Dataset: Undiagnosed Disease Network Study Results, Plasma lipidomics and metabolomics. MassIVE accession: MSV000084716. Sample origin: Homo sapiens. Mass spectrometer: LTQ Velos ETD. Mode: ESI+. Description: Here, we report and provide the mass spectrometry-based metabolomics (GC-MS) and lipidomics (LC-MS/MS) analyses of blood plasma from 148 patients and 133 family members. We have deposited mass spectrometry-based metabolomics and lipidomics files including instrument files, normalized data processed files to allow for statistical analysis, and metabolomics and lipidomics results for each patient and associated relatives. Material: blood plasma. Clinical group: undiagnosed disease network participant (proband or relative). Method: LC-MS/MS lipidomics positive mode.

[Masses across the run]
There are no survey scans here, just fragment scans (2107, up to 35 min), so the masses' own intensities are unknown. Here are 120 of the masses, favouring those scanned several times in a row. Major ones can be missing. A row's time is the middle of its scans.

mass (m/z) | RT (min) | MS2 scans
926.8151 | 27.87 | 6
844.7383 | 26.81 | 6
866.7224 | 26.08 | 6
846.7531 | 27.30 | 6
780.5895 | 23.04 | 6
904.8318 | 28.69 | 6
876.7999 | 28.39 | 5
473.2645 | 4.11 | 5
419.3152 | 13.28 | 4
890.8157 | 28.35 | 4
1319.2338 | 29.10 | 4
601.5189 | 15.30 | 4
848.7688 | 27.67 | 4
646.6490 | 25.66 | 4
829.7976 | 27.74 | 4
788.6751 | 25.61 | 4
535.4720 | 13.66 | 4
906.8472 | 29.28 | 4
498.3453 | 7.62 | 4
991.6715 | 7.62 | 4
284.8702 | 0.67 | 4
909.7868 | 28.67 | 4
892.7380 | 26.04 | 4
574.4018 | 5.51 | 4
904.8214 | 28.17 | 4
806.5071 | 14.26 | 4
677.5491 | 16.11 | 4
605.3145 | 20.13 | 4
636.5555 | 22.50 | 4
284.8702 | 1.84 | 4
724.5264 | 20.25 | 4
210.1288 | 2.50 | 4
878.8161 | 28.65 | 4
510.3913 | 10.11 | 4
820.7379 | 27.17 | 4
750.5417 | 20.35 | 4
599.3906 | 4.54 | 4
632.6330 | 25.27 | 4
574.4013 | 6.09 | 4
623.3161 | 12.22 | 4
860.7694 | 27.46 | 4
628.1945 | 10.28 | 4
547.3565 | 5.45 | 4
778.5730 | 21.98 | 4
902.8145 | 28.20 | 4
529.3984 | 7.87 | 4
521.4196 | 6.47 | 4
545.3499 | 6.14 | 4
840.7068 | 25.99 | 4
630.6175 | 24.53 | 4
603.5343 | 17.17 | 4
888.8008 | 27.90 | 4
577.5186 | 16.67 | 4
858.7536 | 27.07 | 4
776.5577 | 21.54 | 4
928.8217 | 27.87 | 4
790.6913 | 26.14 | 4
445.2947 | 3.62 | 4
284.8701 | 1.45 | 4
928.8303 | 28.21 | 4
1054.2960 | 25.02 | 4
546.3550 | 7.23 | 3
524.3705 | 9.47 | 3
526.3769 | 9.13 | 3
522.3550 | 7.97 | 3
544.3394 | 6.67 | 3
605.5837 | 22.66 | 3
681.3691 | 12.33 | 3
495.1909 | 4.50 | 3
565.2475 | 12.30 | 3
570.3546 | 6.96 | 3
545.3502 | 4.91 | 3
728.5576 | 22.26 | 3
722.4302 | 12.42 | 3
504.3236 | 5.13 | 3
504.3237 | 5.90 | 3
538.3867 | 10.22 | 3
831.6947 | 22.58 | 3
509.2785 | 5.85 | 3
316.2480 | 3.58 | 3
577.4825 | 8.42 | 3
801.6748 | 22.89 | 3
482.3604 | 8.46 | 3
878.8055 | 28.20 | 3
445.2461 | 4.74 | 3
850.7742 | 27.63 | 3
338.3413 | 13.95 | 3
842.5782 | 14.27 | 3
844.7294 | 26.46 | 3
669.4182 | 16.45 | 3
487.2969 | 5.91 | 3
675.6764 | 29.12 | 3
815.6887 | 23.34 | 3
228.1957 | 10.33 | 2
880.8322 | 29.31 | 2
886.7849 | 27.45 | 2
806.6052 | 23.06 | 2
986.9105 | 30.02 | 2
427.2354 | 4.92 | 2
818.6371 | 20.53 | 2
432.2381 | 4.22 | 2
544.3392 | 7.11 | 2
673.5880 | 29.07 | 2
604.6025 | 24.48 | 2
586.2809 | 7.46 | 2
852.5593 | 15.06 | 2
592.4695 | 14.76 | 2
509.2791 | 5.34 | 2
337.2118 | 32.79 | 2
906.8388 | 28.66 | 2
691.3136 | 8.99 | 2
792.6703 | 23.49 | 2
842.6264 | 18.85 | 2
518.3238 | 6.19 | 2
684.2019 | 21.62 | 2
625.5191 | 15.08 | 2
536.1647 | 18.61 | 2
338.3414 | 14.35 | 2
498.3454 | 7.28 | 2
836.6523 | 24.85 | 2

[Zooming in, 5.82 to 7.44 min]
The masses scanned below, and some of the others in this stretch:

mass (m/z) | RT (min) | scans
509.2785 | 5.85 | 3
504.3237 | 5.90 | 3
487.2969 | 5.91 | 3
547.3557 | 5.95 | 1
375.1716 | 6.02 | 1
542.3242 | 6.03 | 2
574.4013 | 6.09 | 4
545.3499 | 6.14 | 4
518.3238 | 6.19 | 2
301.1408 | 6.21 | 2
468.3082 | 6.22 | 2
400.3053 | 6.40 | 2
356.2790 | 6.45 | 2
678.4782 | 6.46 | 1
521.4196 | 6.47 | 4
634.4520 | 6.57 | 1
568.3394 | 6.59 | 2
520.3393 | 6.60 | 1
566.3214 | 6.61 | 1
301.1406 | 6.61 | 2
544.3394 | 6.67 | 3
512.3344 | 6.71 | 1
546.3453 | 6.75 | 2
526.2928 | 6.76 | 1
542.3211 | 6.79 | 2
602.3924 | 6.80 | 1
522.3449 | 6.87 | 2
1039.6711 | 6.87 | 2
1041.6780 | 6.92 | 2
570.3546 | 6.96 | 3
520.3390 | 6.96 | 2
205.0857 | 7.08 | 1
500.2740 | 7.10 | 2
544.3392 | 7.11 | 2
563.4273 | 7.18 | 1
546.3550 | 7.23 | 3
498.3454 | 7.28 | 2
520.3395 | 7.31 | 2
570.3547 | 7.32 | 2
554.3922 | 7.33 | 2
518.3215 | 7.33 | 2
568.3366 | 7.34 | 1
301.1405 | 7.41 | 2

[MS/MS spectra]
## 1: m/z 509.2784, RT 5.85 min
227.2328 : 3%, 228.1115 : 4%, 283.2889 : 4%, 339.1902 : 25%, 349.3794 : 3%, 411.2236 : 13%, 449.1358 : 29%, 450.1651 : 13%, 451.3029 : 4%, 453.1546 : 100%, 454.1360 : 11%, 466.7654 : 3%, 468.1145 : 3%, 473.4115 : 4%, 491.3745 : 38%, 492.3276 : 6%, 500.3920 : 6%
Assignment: Composition C29H43NaO4P+; not identified further. Another ion of the same compound would help confirm this. Much of the strong signal is not assigned to this ion.

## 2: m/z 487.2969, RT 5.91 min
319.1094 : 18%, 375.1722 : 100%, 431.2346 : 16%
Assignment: [M+H]+ of C29H43O4P; best candidate, uncertain: CC(C)(C)c1cc2c(c(C(C)(C)C)c1)OP(=O)(O)Oc1c(cc(C(C)(C)C)cc1C(C)(C)C)C2. Class: Organic phosphoric acids and derivatives.
Chance of each structure for C29H43O4P [M+H]+: CC(C)(C)c1cc2c(c(C(C)(C)C)c1)OP(=O)(O)Oc1c(cc(C(C)(C)C)cc1C(C)(C)C)C2: 54%; CC(C)(C)c1ccc2c(C(C)(C)C)c1Cc1c(C(C)(C)C)ccc(c1C(C)(C)C)OP(=O)(O)O2: 4%; COP1(=O)Oc2c(cc(C(C)(C)C)cc2C(C)(C)C)-c2cc(C(C)(C)C)cc(C(C)(C)C)c2O1: 4%; CC(C)(C)c1cc2c(c(C(C)(C)C)c1)Cc1c(cc(C(C)(C)C)cc1C(C)(C)C)OP(=O)(O)O2: 4%; other: 34%
Fragment ions: 319.1094 C17H20O4P+; 375.1722 C21H28O4P+; 431.2346 C25H36O4P+ loss of C4H8

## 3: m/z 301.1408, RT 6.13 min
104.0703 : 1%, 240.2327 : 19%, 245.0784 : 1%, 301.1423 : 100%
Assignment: Ion formula probably C16H22NaO4+.

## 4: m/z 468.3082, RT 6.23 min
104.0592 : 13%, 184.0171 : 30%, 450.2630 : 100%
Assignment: Ion formula probably C22H47NO7P+. This scan alone may not settle the call. Much of the strong signal is not assigned to this ion.

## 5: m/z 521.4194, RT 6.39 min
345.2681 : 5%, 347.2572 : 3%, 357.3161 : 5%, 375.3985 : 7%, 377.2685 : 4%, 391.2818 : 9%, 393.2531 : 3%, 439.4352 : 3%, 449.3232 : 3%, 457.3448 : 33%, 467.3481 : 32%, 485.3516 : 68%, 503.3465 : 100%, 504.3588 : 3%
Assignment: Ion formula probably C32H57O5+. This scan alone may not settle the call. Much of the strong signal is not assigned to this ion.

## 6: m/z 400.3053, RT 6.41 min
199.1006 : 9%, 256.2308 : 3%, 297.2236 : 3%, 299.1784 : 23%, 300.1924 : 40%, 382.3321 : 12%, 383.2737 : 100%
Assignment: Ion formula probably C22H42NO5+.

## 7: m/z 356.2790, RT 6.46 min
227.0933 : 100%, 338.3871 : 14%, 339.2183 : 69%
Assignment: Composition C20H38NO4+; not identified further. This scan alone may not settle the call. Much of the strong signal is not assigned to this ion.

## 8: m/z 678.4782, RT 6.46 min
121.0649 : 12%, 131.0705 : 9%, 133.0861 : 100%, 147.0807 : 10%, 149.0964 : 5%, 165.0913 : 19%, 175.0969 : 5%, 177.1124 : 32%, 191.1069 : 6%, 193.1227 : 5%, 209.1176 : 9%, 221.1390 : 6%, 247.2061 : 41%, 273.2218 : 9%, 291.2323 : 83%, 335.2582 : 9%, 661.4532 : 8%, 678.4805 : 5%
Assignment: [M+NH4]+ of C35H64O11; a weak lead is CCCCCCCCCc1ccc(OCCOCCOCCOCCOCCOCCOCCOCCOCCOCCO)cc1 or something close to it. Class: Phenol ethers.
Chance of each structure for C35H64O11 [M+NH4]+: CCCCCCCCCc1ccc(OCCOCCOCCOCCOCCOCCOCCOCCOCCOCCO)cc1: 34%; CC(C)CC(C)CC(C)c1ccc(OCCOCCOCCOCCOCCOCCOCCOCCOCCOCCO)cc1: 6%; CCC(C)CCC(CC)c1ccc(OCCOCCOCCOCCOCCOCCOCCOCCOCCOCCO)cc1: 6%; CCCCCCC(C)(C)c1ccc(OCCOCCOCCOCCOCCOCCOCCOCCOCCOCCO)cc1: 4%; CC(C)CCCCCCc1ccc(OCCOCCOCCOCCOCCOCCOCCOCCOCCOCCO)cc1: 3%; other: 47%
Fragment ions: 121.0649 C8H9O+; 131.0705 C6H11O3+; 133.0861 C6H13O3+; 147.0807 C10H11O+; 149.0964 C10H13O+; 165.0913 C10H13O2+; 175.0969 C8H15O4+; 177.1124 C8H17O4+; 191.1069 C12H15O2+; 193.1227 C12H17O2+; 209.1176 C12H17O3+; 221.1390 C10H21O5+; 247.2061 C17H27O+; 273.2218 C19H29O+; 291.2323 C19H31O2+; 335.2582 C21H35O3+; 661.4532 C35H65O11+ loss of NH3; 678.4805 C35H68NO11+ (precursor)

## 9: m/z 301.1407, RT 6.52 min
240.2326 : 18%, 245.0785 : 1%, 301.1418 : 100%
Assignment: Composition C16H22NaO4+; not identified further. Another ion of the same compound would help confirm this.

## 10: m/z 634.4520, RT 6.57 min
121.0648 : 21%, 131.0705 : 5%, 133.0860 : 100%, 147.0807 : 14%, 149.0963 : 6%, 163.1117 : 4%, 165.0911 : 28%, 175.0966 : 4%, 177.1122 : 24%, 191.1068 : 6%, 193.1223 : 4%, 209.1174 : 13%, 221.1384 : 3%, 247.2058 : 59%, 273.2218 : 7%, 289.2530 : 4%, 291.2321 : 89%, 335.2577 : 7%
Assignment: [M+NH4]+ of C33H60O10; best candidate, uncertain: Nonoxynol-9, CCCCCCCCCc1ccc(OCCOCCOCCOCCOCCOCCOCCOCCOCCO)cc1. Class: Phenol ethers.
Chance of each structure for C33H60O10 [M+NH4]+: Nonoxynol-9, CCCCCCCCCc1ccc(OCCOCCOCCOCCOCCOCCOCCOCCOCCO)cc1: 52%; CCC(C)CCC(CC)c1ccc(OCCOCCOCCOCCOCCOCCOCCOCCOCCO)cc1: 7%; CCC(C)CC(C)(CC)c1ccc(OCCOCCOCCOCCOCCOCCOCCOCCOCCO)cc1: 6%; CCCCCCC(C)(C)c1ccc(OCCOCCOCCOCCOCCOCCOCCOCCOCCO)cc1: 5%; other: 30%
Fragment ions: 121.0648 C8H9O+; 131.0705 C6H11O3+; 133.0860 C6H13O3+; 147.0807 C10H11O+; 149.0963 C10H13O+; 163.1117 C11H15O+; 165.0911 C10H13O2+; 177.1122 C8H17O4+; 191.1068 C12H15O2+; 193.1223 C12H17O2+; 209.1174 C12H17O3+; 247.2058 C17H27O+; 273.2218 C19H29O+; 291.2321 C19H31O2+; 335.2577 C21H35O3+

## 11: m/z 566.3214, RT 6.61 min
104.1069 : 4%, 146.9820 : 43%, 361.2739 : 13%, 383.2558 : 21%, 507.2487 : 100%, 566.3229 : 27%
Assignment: Probably LPC 20:4, C28H50NO7P, as [M+Na]+.
Fragment ions: 146.9820 C2H5NaO4P+; 361.2739 C23H37O3+; 507.2487 C25H41NaO7P+ loss of C3H9N; 566.3229 C28H50NNaO7P+ (precursor)

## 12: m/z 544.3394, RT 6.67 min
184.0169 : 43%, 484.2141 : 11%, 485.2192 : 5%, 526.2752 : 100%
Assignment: Appears at about the same time as scan 11, and the two masses fit one molecule, C28H50NO7P, as [M+Na]+ there and [M+H]+ here. The ion is then C28H51NO7P+.

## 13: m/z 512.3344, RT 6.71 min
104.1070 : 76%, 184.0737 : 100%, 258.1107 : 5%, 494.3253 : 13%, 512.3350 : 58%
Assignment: Tentatively the lipid LPC 16:0;O (C24H50NO8P, [M+H]+).
Fragment ions: 104.1070 C5H14NO+; 184.0737 C5H15NO4P+; 258.1107 C8H21NO6P+; 494.3253 C24H49NO7P+ loss of H2O; 512.3350 C24H51NO8P+ (precursor)

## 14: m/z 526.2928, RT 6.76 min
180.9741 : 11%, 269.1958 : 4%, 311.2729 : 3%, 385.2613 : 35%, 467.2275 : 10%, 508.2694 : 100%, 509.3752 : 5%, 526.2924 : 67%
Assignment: Ion formula probably C27H45NO7P+. This scan alone may not settle the call. Much of the strong signal is not assigned to this ion.

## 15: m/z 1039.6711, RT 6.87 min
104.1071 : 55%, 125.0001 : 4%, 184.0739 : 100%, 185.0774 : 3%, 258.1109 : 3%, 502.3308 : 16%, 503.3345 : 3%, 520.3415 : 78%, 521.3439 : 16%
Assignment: Ion formula probably C52H101N2O14P2+. Class: Glycerophospholipids.
Fragment ions: 104.1071 C5H14NO+; 184.0739 C5H15NO4P+

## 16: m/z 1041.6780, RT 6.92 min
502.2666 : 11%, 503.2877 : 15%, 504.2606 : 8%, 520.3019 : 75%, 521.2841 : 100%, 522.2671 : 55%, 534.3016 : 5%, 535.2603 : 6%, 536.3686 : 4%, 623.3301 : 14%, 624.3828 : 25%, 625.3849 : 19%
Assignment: Ion formula probably C52H101N2O14P2+. What was isolated is the M+2 isotope of that ion.

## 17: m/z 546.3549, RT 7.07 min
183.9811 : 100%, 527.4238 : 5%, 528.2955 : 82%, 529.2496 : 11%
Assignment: Composition C28H53NO7P+; not identified further. This scan alone may not settle the call.

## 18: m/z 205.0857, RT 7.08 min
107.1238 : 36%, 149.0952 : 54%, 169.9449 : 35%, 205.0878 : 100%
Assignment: Ion formula probably C12H13O3+. This scan alone may not settle the call.

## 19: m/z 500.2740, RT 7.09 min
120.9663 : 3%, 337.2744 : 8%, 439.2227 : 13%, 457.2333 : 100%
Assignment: Tentatively the lipid LPE 18:2 (C23H44NO7P, [M+Na]+).
Fragment ions: 337.2744 C21H37O3+; 439.2227 C21H37NaO6P+ loss of C2H7NO; 457.2333 C21H39NaO7P+ loss of C2H5N

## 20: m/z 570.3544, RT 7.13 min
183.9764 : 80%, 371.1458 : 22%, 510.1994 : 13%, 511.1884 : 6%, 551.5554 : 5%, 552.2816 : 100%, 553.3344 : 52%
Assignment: Composition C30H53NO7P+; not identified further. This scan alone may not settle the call.

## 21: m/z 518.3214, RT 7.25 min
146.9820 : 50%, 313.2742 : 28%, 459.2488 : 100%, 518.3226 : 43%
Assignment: Tentatively the lipid LPC 16:0 (C24H50NO7P, [M+Na]+).
Fragment ions: 146.9820 C2H5NaO4P+; 313.2742 C19H37O3+; 459.2488 C21H41NaO7P+ loss of C3H9N; 518.3226 C24H50NNaO7P+ (precursor)

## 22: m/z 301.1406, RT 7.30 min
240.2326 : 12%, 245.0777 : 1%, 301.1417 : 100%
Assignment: Composition C16H22NaO4+; not identified further. Another ion of the same compound would help confirm this.

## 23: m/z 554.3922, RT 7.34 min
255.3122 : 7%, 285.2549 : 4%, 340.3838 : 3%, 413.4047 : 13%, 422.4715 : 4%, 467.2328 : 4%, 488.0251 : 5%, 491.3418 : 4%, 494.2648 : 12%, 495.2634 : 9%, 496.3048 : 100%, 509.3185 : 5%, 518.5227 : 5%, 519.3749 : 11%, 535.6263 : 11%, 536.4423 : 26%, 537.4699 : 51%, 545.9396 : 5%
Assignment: Ion formula probably C26H57N3O7P+. This scan alone may not settle the call. Much of the strong signal is not assigned to this ion.

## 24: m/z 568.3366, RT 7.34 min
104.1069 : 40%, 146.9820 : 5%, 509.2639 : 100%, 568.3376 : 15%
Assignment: Likely formula C28H52NO7P ([M+Na]+, ion C28H52NNaO7P+). Class: Glycerophospholipids.
Fragment ions: 104.1069 C5H14NO+; 146.9820 C2H5NaO4P+; 509.2639 C25H43NaO7P+ loss of C3H9N; 568.3376 C28H52NNaO7P+ (precursor)

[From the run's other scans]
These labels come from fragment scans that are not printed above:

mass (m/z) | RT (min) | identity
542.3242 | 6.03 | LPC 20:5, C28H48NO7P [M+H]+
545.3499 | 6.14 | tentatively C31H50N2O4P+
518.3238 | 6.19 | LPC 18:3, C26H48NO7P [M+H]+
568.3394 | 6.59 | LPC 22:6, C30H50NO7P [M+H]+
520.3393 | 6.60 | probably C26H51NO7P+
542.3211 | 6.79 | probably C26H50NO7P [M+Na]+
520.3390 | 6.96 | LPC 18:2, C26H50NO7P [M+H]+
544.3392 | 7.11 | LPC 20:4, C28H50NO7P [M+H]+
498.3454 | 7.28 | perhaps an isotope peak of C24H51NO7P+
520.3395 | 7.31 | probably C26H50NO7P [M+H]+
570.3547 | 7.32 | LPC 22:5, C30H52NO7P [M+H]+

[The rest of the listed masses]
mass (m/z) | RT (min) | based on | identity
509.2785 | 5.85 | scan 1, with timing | probably [M+Na]+ of the molecule that gives 487.2969 (C29H43O4P), usually a lab contaminant
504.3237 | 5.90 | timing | probably [M+NH4]+ of the molecule that gives 487.2969 (C29H43O4P), usually a lab contaminant
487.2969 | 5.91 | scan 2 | tentatively CC(C)(C)c1cc2c(c(C(C)(C)C)c1)OP(=O)(O)Oc1c(cc(C(C)(C)C)cc1C(C)(C)C)C2, C29H43O4P [M+H]+, usually a lab contaminant
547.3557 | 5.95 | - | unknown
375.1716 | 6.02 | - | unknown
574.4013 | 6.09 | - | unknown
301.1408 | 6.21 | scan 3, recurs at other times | tentatively C16H22NaO4+ (perhaps background, or a peak's tail)
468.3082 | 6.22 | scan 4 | tentatively C22H47NO7P+ (the spectrum may be mixed)
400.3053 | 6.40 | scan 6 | tentatively C22H42NO5+
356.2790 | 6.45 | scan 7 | probably C20H38NO4+ (the spectrum may be mixed)
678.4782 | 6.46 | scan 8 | tentatively CCCCCCCCCc1ccc(OCCOCCOCCOCCOCCOCCOCCOCCOCCOCCO)cc1 or an isomer, C35H64O11 [M+NH4]+, usually a lab contaminant
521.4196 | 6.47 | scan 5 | tentatively C32H57O5+ (the spectrum may be mixed)
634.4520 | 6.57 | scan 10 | tentatively Nonoxynol-9, C33H60O10 [M+NH4]+, usually a lab contaminant
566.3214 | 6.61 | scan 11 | likely LPC 20:4, C28H50NO7P [M+Na]+
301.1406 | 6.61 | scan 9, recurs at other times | probably C16H22NaO4+ (perhaps background, or a peak's tail)
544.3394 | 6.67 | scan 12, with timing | probably [M+H]+ of the molecule that gives 566.3214 (likely LPC 20:4)
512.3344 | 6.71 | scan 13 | tentatively LPC 16:0;O, C24H50NO8P [M+H]+
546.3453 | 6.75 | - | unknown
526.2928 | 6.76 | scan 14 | tentatively C27H45NO7P+ (the spectrum may be mixed)
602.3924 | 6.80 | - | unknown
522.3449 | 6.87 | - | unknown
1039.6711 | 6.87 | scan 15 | tentatively C52H101N2O14P2+
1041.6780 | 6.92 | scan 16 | perhaps an isotope peak of C52H101N2O14P2+
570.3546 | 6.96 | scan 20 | probably C30H53NO7P+
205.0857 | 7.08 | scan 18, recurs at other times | tentatively C12H13O3+ (perhaps background, or a peak's tail)
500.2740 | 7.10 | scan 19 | tentatively LPE 18:2, C23H44NO7P [M+Na]+
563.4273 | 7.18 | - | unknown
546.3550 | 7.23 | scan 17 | probably C28H53NO7P+
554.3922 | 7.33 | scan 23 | tentatively C26H57N3O7P+ (the spectrum may be mixed)
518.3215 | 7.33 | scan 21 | tentatively LPC 16:0, C24H50NO7P [M+Na]+
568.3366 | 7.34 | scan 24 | probably C28H52NO7P [M+Na]+
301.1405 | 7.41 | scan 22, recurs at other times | probably C16H22NaO4+ (perhaps background, or a peak's tail)

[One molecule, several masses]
- At 5.91 min, 3 masses probably come from one molecule, tentatively CC(C)(C)c1cc2c(c(C(C)(C)C)c1)OP(=O)(O)Oc1c(cc(C(C)(C)C)cc1C(C)(C)C)C2 (C29H43O4P), usually a lab contaminant: 487.2969 [M+H]+, 509.2785 [M+Na]+ and 504.3237 [M+NH4]+.
- At 6.61 min, 2 masses probably come from one molecule, likely LPC 20:4 (C28H50NO7P): 566.3214 [M+Na]+ and 544.3394 [M+H]+.